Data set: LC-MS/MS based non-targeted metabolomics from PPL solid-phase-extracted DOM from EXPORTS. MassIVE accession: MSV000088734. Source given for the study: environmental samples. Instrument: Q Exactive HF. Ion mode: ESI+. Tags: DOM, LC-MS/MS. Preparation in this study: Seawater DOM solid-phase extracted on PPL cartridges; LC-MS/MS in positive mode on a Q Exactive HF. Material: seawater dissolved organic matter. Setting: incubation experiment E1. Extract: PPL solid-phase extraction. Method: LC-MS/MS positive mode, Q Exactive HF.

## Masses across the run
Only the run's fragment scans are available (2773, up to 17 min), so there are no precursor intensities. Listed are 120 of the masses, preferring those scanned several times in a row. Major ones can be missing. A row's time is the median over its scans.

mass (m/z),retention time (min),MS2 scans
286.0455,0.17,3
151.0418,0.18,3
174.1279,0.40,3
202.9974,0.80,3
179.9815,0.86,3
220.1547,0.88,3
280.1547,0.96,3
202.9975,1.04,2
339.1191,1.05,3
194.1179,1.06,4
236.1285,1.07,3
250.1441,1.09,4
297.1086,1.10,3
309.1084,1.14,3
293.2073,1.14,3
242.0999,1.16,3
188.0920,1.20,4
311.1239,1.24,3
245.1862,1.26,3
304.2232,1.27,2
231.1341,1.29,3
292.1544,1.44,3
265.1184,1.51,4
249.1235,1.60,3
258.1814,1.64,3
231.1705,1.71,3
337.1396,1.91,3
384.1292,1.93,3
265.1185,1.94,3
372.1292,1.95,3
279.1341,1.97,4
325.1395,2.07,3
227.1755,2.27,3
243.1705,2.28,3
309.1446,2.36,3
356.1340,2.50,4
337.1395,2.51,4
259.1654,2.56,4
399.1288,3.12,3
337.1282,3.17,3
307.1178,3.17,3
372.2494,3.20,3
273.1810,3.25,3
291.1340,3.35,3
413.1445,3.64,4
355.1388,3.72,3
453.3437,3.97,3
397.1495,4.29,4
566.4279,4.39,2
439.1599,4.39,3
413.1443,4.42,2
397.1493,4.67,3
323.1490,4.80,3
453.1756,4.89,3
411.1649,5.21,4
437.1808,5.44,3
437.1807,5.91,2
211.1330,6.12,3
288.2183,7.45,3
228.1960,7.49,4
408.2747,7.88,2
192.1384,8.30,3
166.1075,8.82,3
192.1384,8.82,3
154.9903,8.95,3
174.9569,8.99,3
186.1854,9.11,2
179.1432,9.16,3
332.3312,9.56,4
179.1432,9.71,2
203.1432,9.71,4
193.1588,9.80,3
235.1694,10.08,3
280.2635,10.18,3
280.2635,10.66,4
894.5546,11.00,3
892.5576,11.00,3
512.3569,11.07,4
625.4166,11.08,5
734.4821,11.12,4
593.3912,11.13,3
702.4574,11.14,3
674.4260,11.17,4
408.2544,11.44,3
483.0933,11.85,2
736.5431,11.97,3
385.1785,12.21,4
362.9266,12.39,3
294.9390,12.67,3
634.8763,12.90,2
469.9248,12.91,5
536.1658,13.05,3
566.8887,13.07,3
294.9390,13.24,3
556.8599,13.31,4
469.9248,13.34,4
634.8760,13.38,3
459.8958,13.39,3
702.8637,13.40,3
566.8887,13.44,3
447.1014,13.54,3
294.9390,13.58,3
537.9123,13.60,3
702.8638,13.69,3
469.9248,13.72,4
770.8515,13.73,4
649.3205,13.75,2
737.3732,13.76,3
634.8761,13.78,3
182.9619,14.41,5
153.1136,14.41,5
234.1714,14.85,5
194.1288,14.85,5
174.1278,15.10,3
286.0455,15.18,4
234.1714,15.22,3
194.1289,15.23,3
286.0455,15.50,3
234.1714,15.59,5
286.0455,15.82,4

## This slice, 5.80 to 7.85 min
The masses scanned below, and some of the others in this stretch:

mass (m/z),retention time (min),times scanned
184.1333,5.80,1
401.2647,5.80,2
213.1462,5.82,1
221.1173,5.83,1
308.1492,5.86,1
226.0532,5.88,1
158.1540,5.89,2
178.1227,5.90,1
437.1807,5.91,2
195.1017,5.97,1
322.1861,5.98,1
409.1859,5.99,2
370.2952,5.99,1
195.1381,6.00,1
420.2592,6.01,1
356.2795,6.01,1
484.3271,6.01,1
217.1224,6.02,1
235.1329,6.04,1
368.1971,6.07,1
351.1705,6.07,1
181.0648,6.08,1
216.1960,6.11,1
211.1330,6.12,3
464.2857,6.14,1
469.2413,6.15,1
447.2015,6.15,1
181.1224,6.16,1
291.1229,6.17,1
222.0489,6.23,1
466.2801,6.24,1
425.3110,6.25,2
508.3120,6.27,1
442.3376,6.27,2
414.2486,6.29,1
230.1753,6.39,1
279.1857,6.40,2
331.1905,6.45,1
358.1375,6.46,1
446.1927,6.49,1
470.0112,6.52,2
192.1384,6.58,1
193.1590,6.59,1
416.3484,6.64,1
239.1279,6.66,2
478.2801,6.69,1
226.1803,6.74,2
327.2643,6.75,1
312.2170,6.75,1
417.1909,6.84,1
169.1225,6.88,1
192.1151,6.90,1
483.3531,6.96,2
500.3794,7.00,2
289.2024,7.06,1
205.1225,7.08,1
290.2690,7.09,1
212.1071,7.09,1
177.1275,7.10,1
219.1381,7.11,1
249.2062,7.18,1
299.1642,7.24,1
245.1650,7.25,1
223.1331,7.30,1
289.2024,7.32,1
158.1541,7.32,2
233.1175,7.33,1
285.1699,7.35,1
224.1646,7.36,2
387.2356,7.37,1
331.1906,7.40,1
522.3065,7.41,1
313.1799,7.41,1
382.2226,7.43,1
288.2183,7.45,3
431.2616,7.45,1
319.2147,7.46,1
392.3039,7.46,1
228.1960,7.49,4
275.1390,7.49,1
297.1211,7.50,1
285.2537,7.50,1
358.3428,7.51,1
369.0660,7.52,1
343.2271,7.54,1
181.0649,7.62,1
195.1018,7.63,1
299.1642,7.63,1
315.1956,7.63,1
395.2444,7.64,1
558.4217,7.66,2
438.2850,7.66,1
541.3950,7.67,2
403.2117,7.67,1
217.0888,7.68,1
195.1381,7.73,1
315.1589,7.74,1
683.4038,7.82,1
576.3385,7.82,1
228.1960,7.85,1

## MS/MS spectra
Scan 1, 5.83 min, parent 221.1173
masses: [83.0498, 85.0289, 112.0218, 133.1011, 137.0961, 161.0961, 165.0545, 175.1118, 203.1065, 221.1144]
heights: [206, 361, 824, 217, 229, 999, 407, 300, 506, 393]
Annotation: Composition C13H17O3+; not identified further. Confidence 1.00.
Peaks: 203.1065: C13H15O2+ (H2O lost); 175.1118: C12H15O+ (CH2O2 lost); 165.0545: C9H9O3+ (C4H8 lost); 161.0961: C11H13O+ (C2H4O2 lost); 137.0961: C9H13O+ (C4H4O2 lost); 133.1011: C10H13+ (C3H4O3 lost); 85.0289: C4H5O2+; 83.0498: C5H7O+

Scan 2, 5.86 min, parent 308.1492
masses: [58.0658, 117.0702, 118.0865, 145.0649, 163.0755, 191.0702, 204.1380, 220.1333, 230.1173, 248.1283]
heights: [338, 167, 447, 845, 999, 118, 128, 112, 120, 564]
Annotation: Likely formula C16H21NO5 ([M+H]+, ion C16H22NO5+). Confidence 0.95. Likely class: Carboxylic acids and derivatives.
Peaks: 248.1283: C14H18NO3+ (C2H4O2 lost); 230.1173: C14H16NO2+ (C2H6O3 lost); 220.1333: C13H18NO2+ (C3H4O3 lost); 204.1380: C13H18NO+; 191.0702: C11H11O3+; 163.0755: C10H11O2+; 145.0649: C10H9O+; 118.0865: C5H12NO2+; 117.0702: C9H9+; 58.0658: C3H8N+

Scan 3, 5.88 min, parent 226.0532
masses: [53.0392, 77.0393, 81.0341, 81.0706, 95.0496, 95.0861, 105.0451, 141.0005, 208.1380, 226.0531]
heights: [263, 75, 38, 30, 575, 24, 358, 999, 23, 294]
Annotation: Ion formula probably C10H12NO3S+. Confidence 0.80.
Peaks: 226.0531: C10H12NO3S+ precursor; 141.0005: C6H5O2S+ (C4H7NO lost); 95.0496: C6H7O+; 77.0393: C6H5+; 53.0392: C4H5+

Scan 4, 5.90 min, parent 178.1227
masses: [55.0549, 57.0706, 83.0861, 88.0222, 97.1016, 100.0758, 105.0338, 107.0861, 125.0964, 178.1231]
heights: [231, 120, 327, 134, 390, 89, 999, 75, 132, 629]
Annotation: Composition C11H16NO+; not identified further. Confidence 0.97.
Peaks: 178.1231: C11H16NO+ precursor; 125.0964: C8H13O+ (C3H3N lost); 107.0861: C8H11+ (C3H5NO lost); 105.0338: C7H5O+ (C4H11N lost); 100.0758: C5H10NO+ (C6H6 lost); 97.1016: C7H13+ (C4H3NO lost); 83.0861: C6H11+ (C5H5NO lost); 57.0706: C4H9+; 55.0549: C4H7+

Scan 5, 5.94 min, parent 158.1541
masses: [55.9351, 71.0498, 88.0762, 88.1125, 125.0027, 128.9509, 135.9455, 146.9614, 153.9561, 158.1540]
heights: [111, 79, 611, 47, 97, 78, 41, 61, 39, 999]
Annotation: Likely formula C9H19NO ([M+H]+, ion C9H20NO+). Confidence 0.99.
Peaks: 158.1540: C9H20NO+ precursor; 88.1125: C5H14N+ (C4H6O lost); 88.0762: C4H10NO+ (C5H10 lost); 71.0498: C4H7O+ (C5H13N lost)

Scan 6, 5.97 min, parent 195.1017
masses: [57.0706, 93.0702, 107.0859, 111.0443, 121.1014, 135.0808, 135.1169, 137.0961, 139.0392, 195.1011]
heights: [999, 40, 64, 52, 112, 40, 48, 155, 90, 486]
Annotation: Likely formula C11H14O3 ([M+H]+, ion C11H15O3+). Confidence 0.91.
Peaks: 195.1011: C11H15O3+ precursor; 139.0392: C7H7O3+ (C4H8 lost); 137.0961: C9H13O+ (C2H2O2 lost); 135.0808: C9H11O+ (C2H4O2 lost); 121.1014: C9H13+ (C2H2O3 lost); 111.0443: C6H7O2+ (C5H8O lost); 107.0859: C8H11+ (C3H4O3 lost); 93.0702: C7H9+; 57.0706: C4H9+

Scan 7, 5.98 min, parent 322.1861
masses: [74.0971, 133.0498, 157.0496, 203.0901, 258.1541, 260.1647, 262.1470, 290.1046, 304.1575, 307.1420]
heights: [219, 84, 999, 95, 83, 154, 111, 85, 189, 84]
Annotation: Composition C14H28NO7+; not identified further. Confidence 0.99.
Peaks: 157.0496: C7H9O4+; 133.0498: C5H9O4+

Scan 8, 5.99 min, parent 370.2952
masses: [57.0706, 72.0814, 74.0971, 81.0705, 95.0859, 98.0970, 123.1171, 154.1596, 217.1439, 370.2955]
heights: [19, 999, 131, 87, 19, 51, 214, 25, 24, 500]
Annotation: Neutral formula C21H39NO4 ([M+H]+); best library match Methyl 1,2,2,6,6-pentamethyl-4-piperidinyl sebacate, SMILES COC(=O)CCCCCCCCC(=O)OC1CC(C)(C)N(C)C(C)(C)C1.
Peaks: 370.2955: C21H40NO4+ precursor; 154.1596: C10H20N+ from *C1CC(C)(C)N(C)C(C)(C)C1; 123.1171: C9H15+; 98.0970: C6H12N+; 95.0859: C7H11+; 81.0705: C6H9+; 72.0814: C4H10N+; 57.0706: C4H9+

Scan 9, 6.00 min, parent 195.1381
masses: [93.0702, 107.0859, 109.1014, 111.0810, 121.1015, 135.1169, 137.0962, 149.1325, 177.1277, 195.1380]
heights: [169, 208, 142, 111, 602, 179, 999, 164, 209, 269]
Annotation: Composition C12H19O2+; not identified further. Confidence 1.00.
Peaks: 195.1380: C12H19O2+ precursor; 177.1277: C12H17O+ (H2O lost); 149.1325: C11H17+ (CH2O2 lost); 137.0962: C9H13O+ (C3H6O lost); 135.1169: C10H15+ (C2H4O2 lost); 121.1015: C9H13+ (C3H6O2 lost); 111.0810: C7H11O+ (C5H8O lost); 109.1014: C8H13+ (C4H6O2 lost); 107.0859: C8H11+ (C4H8O2 lost); 93.0702: C7H9+

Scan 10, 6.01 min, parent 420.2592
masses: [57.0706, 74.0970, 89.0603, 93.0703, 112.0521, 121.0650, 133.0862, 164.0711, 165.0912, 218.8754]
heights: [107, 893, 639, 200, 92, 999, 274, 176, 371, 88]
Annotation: Composition C20H38NO8+; not identified further. Confidence 0.99. Likely class: Phenol ethers.
Peaks: 165.0912: C10H13O2+; 164.0711: C9H10NO2+; 133.0862: C6H13O3+; 121.0650: C8H9O+; 93.0703: C7H9+; 89.0603: C4H9O2+; 57.0706: C4H9+

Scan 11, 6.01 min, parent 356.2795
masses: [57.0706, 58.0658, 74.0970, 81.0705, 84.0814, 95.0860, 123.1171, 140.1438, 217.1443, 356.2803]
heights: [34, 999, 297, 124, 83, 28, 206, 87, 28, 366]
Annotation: Likely formula C20H37NO4 ([M+H]+, ion C20H38NO4+). Confidence 0.99. Likely class: Fatty Acyls.
Peaks: 356.2803: C20H38NO4+ precursor; 140.1438: C9H18N+; 123.1171: C9H15+; 84.0814: C5H10N+; 81.0705: C6H9+; 74.0970: C4H12N+; 58.0658: C3H8N+
Structure candidates for C20H37NO4 [M+H]+, most likely first: COC(=O)CCCCCCCCC(=O)OC1CC(C)(C)NC(C)(C)C1 (in silico) (0.11); CCC(C)(CC(C)(C)C(=O)OC)C(=O)OC1CC(C)(C)NC(C)(C)C1 (0.03); something else (0.86)

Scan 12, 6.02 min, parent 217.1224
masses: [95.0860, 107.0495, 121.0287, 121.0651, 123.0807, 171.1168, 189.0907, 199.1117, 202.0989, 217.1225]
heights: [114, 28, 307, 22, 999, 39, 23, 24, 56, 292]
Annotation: Composition C14H17O2+; not identified further. Confidence 1.00.
Peaks: 217.1225: C14H17O2+ precursor; 123.0807: C8H11O+ (C6H6O lost); 121.0287: C7H5O2+ (C7H12 lost); 95.0860: C7H11+

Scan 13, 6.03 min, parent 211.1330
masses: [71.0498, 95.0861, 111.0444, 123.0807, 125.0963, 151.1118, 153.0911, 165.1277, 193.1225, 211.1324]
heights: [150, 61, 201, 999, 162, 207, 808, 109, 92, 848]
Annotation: Composition C12H19O3+; not identified further. Confidence 1.00.
Peaks: 211.1324: C12H19O3+ precursor; 193.1225: C12H17O2+ (H2O lost); 165.1277: C11H17O+ (CH2O2 lost); 153.0911: C9H13O2+ (C3H6O lost); 151.1118: C10H15O+ (C2H4O2 lost); 125.0963: C8H13O+ (C4H6O2 lost); 123.0807: C8H11O+ (C4H8O2 lost); 111.0444: C6H7O2+; 95.0861: C7H11+; 71.0498: C4H7O+

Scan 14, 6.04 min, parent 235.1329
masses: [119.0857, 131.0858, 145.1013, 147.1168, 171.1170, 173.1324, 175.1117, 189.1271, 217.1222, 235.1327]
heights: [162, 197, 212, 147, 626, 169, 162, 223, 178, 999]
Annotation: Likely formula C14H18O3 ([M+H]+, ion C14H19O3+). Confidence 0.86.
Peaks: 235.1327: C14H19O3+ precursor; 217.1222: C14H17O2+ (H2O lost); 189.1271: C13H17O+ (CH2O2 lost); 175.1117: C12H15O+ (C2H4O2 lost); 173.1324: C13H17+ (CH2O3 lost); 171.1170: C13H15+ (CH2O2 + H2O lost); 147.1168: C11H15+ (C3H4O3 lost); 145.1013: C11H13+ (C3H6O3 lost); 131.0858: C10H11+; 119.0857: C9H11+

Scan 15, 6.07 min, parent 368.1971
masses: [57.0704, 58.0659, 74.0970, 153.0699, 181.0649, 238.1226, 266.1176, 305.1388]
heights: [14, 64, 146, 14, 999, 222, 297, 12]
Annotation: Ion formula probably C21H26N3O3+. Confidence 0.80.
Peaks: 266.1176: C17H16NO2+; 238.1226: C16H16NO+; 181.0649: C13H9O+; 74.0970: C4H12N+; 58.0659: C3H8N+

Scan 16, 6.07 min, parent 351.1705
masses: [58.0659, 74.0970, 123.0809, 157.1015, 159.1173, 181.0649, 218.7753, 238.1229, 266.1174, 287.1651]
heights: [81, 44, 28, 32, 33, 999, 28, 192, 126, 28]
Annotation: Ion formula probably C21H23N2O3+. Confidence 0.80.
Peaks: 238.1229: C16H16NO+; 181.0649: C13H9O+; 74.0970: C4H12N+; 58.0659: C3H8N+

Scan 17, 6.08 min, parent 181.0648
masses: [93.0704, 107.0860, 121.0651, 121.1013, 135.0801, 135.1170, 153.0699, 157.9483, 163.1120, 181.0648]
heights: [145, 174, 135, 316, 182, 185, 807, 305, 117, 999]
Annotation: Ion formula probably C13H9O+.

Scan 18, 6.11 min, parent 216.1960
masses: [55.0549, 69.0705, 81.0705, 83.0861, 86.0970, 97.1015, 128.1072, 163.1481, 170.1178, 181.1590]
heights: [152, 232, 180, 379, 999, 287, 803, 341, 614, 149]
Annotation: Composition C12H26NO2+; not identified further. Confidence 1.00.
Peaks: 181.1590: C12H21O+ (H2O + NH3 lost); 163.1481: C12H19+ (2 H2O + NH3 lost); 97.1015: C7H13+; 83.0861: C6H11+; 81.0705: C6H9+; 69.0705: C5H9+; 55.0549: C4H7+

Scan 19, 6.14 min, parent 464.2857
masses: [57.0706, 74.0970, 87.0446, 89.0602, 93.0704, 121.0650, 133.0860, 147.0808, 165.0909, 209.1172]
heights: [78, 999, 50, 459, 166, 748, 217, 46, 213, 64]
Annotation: Composition C22H42NO9+; not identified further. Confidence 0.92. Likely class: Phenol ethers.
Peaks: 209.1172: C12H17O3+; 165.0909: C10H13O2+; 147.0808: C10H11O+; 133.0860: C6H13O3+; 121.0650: C8H9O+; 93.0704: C7H9+; 89.0602: C4H9O2+; 87.0446: C4H7O2+; 57.0706: C4H9+

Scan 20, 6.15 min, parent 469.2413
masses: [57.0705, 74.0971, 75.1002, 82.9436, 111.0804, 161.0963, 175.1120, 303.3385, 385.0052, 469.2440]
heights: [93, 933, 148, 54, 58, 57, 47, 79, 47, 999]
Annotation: Ion formula probably C22H38NaO9+. Another ion of the same compound would help confirm this. Some main peaks are unassigned, so the spectrum may be mixed.

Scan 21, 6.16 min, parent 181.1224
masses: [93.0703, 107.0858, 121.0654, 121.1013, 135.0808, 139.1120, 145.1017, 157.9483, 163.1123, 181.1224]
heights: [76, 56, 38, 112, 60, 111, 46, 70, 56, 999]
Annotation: Composition C11H17O2+; not identified further. Confidence 1.00.
Peaks: 181.1224: C11H17O2+ precursor; 163.1123: C11H15O+ (H2O lost); 145.1017: C11H13+ (2 H2O lost); 139.1120: C9H15O+ (C2H2O lost); 135.0808: C9H11O+ (C2H6O lost); 121.1013: C9H13+ (C2H4O2 lost); 121.0654: C8H9O+ (C3H8O lost); 107.0858: C8H11+ (C3H6O2 lost); 93.0703: C7H9+ (C4H8O2 lost)

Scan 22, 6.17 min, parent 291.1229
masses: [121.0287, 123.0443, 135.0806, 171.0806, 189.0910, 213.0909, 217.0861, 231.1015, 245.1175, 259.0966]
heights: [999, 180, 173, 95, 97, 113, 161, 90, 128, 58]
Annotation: Likely formula C16H18O5 ([M+H]+, ion C16H19O5+). Confidence 0.86.
Peaks: 259.0966: C15H15O4+ (CH4O lost); 245.1175: C15H17O3+ (CH2O2 lost); 231.1015: C14H15O3+ (C2H4O2 lost); 217.0861: C13H13O3+ (C3H6O2 lost); 213.0909: C14H13O2+ (C2H6O3 lost); 189.0910: C12H13O2+; 171.0806: C12H11O+; 135.0806: C9H11O+; 123.0443: C7H7O2+; 121.0287: C7H5O2+

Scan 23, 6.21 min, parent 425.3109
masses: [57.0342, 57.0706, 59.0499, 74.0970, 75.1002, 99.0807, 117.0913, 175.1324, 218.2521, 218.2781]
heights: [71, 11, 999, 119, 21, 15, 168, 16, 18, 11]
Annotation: PPG (7), CC(O)COC(C)COC(C)COC(C)COC(C)COC(C)COC(C)CO; C21H44O8, [M+H]+. No standard was run. Confidence 0.96. Likely class: Organooxygen compounds.
Peaks: 117.0913: C6H13O2+; 59.0499: C3H7O+; 57.0342: C3H5O+
Structure candidates for C21H44O8 [M+H]+, most likely first: PPG (7), CC(O)COC(C)COC(C)COC(C)COC(C)COC(C)COC(C)CO (0.96); something else (0.04)

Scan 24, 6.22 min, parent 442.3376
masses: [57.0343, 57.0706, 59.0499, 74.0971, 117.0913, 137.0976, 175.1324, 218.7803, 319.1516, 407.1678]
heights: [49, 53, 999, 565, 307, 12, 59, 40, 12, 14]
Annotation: Elutes with scan 23, and together they fit one molecule, C21H44O8, as [M+H]+ there and [M+NH4]+ here. That would make the ion C21H48NO8+.
Peaks: 117.0913: C6H13O2+; 59.0499: C3H7O+; 57.0706: C4H9+; 57.0343: C3H5O+

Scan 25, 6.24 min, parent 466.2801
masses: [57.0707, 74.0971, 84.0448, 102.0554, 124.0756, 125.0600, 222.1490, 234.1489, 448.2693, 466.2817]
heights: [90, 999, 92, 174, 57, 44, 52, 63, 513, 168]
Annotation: Ion formula probably C25H40NO7+. Confidence 0.67.
Peaks: 466.2817: C25H40NO7+ precursor; 448.2693: C25H38NO6+ (H2O lost); 234.1489: C14H20NO2+; 222.1490: C13H20NO2+; 125.0600: C7H9O2+; 124.0756: C7H10NO+; 102.0554: C4H8NO2+; 84.0448: C4H6NO+; 74.0971: C4H12N+; 57.0707: C4H9+

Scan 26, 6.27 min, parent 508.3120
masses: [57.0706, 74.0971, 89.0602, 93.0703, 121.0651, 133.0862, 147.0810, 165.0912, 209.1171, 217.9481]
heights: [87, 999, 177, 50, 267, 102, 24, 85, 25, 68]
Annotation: Composition C24H46NO10+; not identified further. Confidence 0.94. Likely class: Phenol ethers.
Peaks: 165.0912: C10H13O2+; 133.0862: C6H13O3+; 121.0651: C8H9O+; 93.0703: C7H9+; 89.0602: C4H9O2+; 57.0706: C4H9+

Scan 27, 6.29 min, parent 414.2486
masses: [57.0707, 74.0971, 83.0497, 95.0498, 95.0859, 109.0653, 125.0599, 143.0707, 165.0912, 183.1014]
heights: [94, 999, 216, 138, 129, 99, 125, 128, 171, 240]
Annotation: Composition C21H36NO7+; not identified further. Confidence 0.99.
Peaks: 183.1014: C10H15O3+; 165.0912: C10H13O2+; 143.0707: C7H11O3+; 125.0599: C7H9O2+; 109.0653: C7H9O+; 95.0859: C7H11+; 95.0498: C6H7O+; 83.0497: C5H7O+; 74.0971: C4H12N+; 57.0707: C4H9+

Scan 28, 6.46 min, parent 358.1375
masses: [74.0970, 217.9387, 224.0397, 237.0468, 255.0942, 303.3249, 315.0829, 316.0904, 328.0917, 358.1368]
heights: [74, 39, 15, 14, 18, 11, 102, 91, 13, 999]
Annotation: Likely formula C22H19N3S ([M+H]+, ion C22H20N3S+). Confidence 0.78.
Peaks: 358.1368: C22H20N3S+ precursor; 328.0917: C20H14N3S+ (C2H6 lost); 316.0904: C19H14N3S+ (C3H6 lost); 315.0829: C19H13N3S+•
Structure candidates for C22H19N3S [M+H]+, most likely first: N-phenyl-6-propyl-[1,3]thiazolo[4,5-c]carbazol-2-amine, CCCn1c2ccccc2c2c3sc(Nc4ccccc4)nc3ccc21 (0.10); something else (0.90)

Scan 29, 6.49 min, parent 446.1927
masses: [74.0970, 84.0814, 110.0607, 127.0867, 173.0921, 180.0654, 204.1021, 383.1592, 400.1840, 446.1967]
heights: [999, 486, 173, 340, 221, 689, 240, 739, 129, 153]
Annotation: Low-mass fragments fit 173.0921 C7H13N2O3+, 127.0867 C6H11N2O+, 110.0607 C6H8NO+, 84.0814 C5H10N+, 74.0970 C4H12N+. Possible markers: 84.0814 (lysine or pipecolate immonium). Formula: undetermined. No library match.

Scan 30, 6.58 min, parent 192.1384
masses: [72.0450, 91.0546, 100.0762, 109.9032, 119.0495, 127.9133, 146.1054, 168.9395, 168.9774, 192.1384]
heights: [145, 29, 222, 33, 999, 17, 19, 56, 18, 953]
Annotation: [M+H]+ of C12H17NO, probably DEET, CCN(CC)C(=O)c1cccc(C)c1. Confidence 0.80. Likely class: Benzene and substituted derivatives.
Peaks: 192.1384: C12H18NO+ precursor; 119.0495: C8H7O+ from *C(=O)c1cccc(C)c1; 100.0762: C5H10NO+ from *C(=O)N(CC)CC; 72.0450: C3H6NO+
Structure candidates for C12H17NO [M+H]+, most likely first: DEET, CCN(CC)C(=O)c1cccc(C)c1 (0.80); N,N-diethyl-4-methylbenzamide, CCN(CC)C(=O)c1ccc(C)cc1 (0.07); something else (0.13)

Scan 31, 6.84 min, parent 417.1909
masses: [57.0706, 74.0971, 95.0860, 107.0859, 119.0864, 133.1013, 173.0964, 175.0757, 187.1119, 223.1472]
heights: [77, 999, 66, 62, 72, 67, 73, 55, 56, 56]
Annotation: Ion formula probably C23H29O7+. Some main peaks are unassigned, so the spectrum may be mixed.

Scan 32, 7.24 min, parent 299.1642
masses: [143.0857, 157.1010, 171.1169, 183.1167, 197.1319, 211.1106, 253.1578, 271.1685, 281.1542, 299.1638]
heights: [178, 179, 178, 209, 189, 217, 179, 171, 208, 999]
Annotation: Composition C19H23O3+; not identified further. Confidence 1.00.
Peaks: 299.1638: C19H23O3+ precursor; 281.1542: C19H21O2+ (H2O lost); 183.1167: C14H15+; 171.1169: C13H15+; 157.1010: C12H13+; 143.0857: C11H11+

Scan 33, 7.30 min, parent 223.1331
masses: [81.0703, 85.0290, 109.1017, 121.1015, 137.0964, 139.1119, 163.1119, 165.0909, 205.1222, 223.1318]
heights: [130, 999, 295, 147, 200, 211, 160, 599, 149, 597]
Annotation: Neutral losses: H2O to 205.1222, C2H4O2 to 163.1119. Low-mass fragments fit 163.1119 C11H15O+, 139.1119 C9H15O+, 137.0964 C9H13O+, 121.1015 C9H13+, 109.1017 C8H13+, 85.0290 C4H5O2+, 81.0703 C6H9+. Formula: undetermined. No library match.

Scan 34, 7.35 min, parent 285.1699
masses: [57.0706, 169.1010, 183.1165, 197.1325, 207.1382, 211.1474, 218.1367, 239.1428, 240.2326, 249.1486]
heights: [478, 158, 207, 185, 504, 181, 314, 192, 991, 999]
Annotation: Likely formula C15H24O5 ([M+H]+, ion C15H25O5+). Confidence 0.78.
Peaks: 249.1486: C15H21O3+ (2 H2O lost); 207.1382: C13H19O2+ (C2H6O3 lost); 183.1165: C14H15+; 169.1010: C13H13+; 57.0706: C4H9+

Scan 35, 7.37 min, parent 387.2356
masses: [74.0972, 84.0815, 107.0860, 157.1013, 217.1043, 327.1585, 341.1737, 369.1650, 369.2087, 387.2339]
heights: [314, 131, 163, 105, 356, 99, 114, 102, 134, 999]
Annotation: Low-mass fragments fit 157.1013 C12H13+, 107.0860 C8H11+, 84.0815 C5H10N+, 74.0972 C4H12N+. Possible markers: 84.0815 (lysine or pipecolate immonium). Formula: undetermined. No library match.

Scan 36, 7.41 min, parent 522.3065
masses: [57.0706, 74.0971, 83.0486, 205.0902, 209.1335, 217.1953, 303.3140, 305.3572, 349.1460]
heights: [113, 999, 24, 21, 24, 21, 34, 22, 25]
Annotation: Ion formula probably C28H44NO8+. Confidence 0.53.
Peaks: 74.0971: C4H12N+; 57.0706: C4H9+

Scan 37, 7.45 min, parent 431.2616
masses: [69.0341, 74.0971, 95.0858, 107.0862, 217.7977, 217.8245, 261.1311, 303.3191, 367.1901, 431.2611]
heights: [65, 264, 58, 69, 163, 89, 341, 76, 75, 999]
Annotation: Low-mass fragments fit 107.0862 C8H11+, 95.0858 C7H11+, 74.0971 C4H12N+, 69.0341 C4H5O+. Formula: undetermined. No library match.

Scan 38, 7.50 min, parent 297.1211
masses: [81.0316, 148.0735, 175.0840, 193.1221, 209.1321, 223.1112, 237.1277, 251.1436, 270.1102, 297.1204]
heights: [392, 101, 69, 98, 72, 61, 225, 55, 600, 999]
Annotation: Likely formula C15H18N2O3 ([M+Na]+, ion C15H18N2NaO3+). Confidence 0.76.
Peaks: 297.1204: C15H18N2NaO3+ precursor; 270.1102: C14H17NNaO3+ (HCN lost); 193.1221: C12H17O2+; 175.0840: C8H12N2NaO+; 148.0735: C7H11NNaO+; 81.0316: C3H6NaO+

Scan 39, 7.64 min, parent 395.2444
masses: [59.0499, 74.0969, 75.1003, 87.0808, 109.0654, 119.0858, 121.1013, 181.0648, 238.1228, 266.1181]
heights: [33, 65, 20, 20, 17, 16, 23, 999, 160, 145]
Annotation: Formula candidates: C23H31N4O2+, score 0.82. If right, neutral C23H30N4O2, [M+H]+. If C23H31N4O2+: fragment formulas: 266.1181 C17H16NO2+, 238.1228 C16H16NO+, 181.0648 C13H9O+, 74.0969 C4H12N+. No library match.

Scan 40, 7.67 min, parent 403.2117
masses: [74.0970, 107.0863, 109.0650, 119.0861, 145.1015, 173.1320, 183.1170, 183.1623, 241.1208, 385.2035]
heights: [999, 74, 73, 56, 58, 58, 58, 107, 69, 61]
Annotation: Ion formula probably C23H31O6+. Some main peaks are unassigned, so the spectrum may be mixed.

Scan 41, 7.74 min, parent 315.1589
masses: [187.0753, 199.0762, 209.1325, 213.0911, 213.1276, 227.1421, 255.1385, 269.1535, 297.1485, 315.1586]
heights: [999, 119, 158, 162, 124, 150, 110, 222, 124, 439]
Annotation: Likely formula C19H22O4 ([M+H]+, ion C19H23O4+). Confidence 0.76.
Peaks: 315.1586: C19H23O4+ precursor; 297.1485: C19H21O3+ (H2O lost); 269.1535: C18H21O2+ (CH2O2 lost); 255.1385: C17H19O2+ (C2H4O2 lost); 213.1276: C15H17O+; 213.0911: C14H13O2+; 209.1325: C16H17+; 199.0762: C13H11O2+; 187.0753: C12H11O2+
Structure candidates for C19H22O4 [M+H]+, most likely first: CC(=O)c1ccc2c(c1)C(=O)CC1C(C)(C(=O)O)CCCC21C (0.47); something else (0.53)

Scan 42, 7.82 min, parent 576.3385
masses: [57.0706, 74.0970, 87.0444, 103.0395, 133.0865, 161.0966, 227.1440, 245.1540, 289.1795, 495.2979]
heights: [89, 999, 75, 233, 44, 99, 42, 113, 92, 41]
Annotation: Composition C28H50NO11+; not identified further. This scan alone may not settle the call. Confidence 0.93.
Peaks: 495.2979: C27H43O8+; 245.1540: C16H21O2+; 227.1440: C16H19O+; 161.0966: C11H13O+; 133.0865: C6H13O3+; 103.0395: C4H7O3+; 87.0444: C4H7O2+; 57.0706: C4H9+

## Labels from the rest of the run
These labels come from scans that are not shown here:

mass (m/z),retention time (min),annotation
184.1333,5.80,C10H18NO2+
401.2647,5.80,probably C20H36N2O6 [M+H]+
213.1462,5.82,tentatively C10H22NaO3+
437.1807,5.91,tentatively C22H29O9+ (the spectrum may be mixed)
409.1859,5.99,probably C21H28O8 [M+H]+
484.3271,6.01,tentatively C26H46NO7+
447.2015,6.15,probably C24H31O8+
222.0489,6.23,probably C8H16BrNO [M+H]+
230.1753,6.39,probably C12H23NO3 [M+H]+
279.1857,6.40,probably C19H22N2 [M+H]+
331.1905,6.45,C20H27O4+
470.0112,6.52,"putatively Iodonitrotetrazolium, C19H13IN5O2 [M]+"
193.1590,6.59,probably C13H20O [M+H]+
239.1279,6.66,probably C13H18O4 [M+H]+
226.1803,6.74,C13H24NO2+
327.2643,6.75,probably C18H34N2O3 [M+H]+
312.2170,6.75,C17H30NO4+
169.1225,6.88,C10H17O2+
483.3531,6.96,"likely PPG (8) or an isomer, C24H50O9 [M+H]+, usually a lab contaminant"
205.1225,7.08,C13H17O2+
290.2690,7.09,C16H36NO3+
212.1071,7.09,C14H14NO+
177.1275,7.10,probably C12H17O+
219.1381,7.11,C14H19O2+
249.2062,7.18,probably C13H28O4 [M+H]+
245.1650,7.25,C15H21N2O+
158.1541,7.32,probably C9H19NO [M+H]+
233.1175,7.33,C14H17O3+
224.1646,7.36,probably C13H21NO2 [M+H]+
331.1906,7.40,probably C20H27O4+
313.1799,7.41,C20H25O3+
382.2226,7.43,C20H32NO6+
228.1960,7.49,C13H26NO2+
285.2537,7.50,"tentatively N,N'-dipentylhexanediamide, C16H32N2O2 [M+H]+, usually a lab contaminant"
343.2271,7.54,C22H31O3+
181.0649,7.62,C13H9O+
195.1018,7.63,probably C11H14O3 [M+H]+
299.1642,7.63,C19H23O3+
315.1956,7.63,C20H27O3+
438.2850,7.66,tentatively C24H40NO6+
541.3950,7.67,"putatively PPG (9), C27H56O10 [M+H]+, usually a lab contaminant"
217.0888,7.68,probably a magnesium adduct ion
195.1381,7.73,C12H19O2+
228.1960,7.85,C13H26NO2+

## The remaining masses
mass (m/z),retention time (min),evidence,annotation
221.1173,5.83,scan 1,C13H17O3+
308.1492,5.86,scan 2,probably C16H21NO5 [M+H]+
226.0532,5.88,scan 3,tentatively C10H12NO3S+
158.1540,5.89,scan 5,probably C9H19NO [M+H]+
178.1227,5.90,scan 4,C11H16NO+
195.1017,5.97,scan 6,probably C11H14O3 [M+H]+
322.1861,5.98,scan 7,C14H28NO7+
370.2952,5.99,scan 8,"putatively Methyl 1,2,2,6,6-pentamethyl-4-piperidinyl sebacate, C21H39NO4 [M+H]+, usually a lab contaminant"
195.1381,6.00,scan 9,C12H19O2+
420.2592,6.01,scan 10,C20H38NO8+
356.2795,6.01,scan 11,probably C20H37NO4 [M+H]+
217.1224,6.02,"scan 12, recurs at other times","C14H17O2+ (perhaps background, or a peak's tail)"
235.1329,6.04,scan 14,probably C14H18O3 [M+H]+
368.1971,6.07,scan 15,tentatively C21H26N3O3+
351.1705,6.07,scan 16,tentatively C21H23N2O3+
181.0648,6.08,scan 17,tentatively C13H9O+
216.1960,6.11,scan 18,C12H26NO2+
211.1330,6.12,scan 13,C12H19O3+
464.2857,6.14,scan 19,C22H42NO9+
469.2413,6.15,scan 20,tentatively C22H38NaO9+ (the spectrum may be mixed)
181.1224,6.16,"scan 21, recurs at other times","C11H17O2+ (perhaps background, or a peak's tail)"
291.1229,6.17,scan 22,probably C16H18O5 [M+H]+
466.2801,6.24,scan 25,tentatively C25H40NO7+
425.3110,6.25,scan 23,"PPG (7), C21H44O8 [M+H]+, usually a lab contaminant"
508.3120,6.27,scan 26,C24H46NO10+
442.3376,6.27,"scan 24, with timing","probably [M+NH4]+ of the molecule that gives 425.3110 (PPG (7)), usually a lab contaminant"
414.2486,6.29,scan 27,C21H36NO7+
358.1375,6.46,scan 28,probably C22H19N3S [M+H]+
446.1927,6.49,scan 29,not assigned
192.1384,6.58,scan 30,"likely DEET, C12H17NO [M+H]+"
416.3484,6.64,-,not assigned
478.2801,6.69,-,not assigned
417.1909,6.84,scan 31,tentatively C23H29O7+ (the spectrum may be mixed)
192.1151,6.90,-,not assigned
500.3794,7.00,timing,"probably [M+NH4]+ of the molecule that gives 483.3531 (likely PPG (8) or an isomer), usually a lab contaminant"
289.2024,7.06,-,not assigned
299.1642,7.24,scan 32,C19H23O3+
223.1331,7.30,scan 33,not assigned
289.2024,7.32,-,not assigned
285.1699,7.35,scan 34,probably C15H24O5 [M+H]+
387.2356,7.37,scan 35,not assigned
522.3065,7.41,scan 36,tentatively C28H44NO8+
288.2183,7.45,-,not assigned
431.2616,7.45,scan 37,not assigned
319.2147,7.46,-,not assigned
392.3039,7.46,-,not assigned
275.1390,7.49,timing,probably [M+H]+ of the molecule that gives 297.1211 (C15H18N2O3)
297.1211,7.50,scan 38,probably C15H18N2O3 [M+Na]+
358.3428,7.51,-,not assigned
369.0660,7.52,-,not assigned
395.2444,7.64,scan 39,not assigned
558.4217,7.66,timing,"probably [M+NH4]+ of the molecule that gives 541.3950 (putatively PPG (9)), usually a lab contaminant"
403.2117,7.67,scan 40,tentatively C23H31O6+ (the spectrum may be mixed)
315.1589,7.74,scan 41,probably C19H22O4 [M+H]+
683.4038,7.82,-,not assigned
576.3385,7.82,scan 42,probably C28H50NO11+

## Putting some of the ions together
- At 6.25 min, 2 masses probably come from one molecule, PPG (7) (C21H44O8), usually a lab contaminant: 425.3110 [M+H]+ and 442.3376 [M+NH4]+.
- At 6.96 min, 2 masses probably come from one molecule, likely PPG (8) or an isomer (C24H50O9), usually a lab contaminant: 483.3531 [M+H]+ and 500.3794 [M+NH4]+.
- At 7.50 min, 2 masses probably come from one molecule, C15H18N2O3: 297.1211 [M+Na]+ and 275.1390 [M+H]+.
- At 7.67 min, 2 masses probably come from one molecule, putatively PPG (9) (C27H56O10), usually a lab contaminant: 541.3950 [M+H]+ and 558.4217 [M+NH4]+.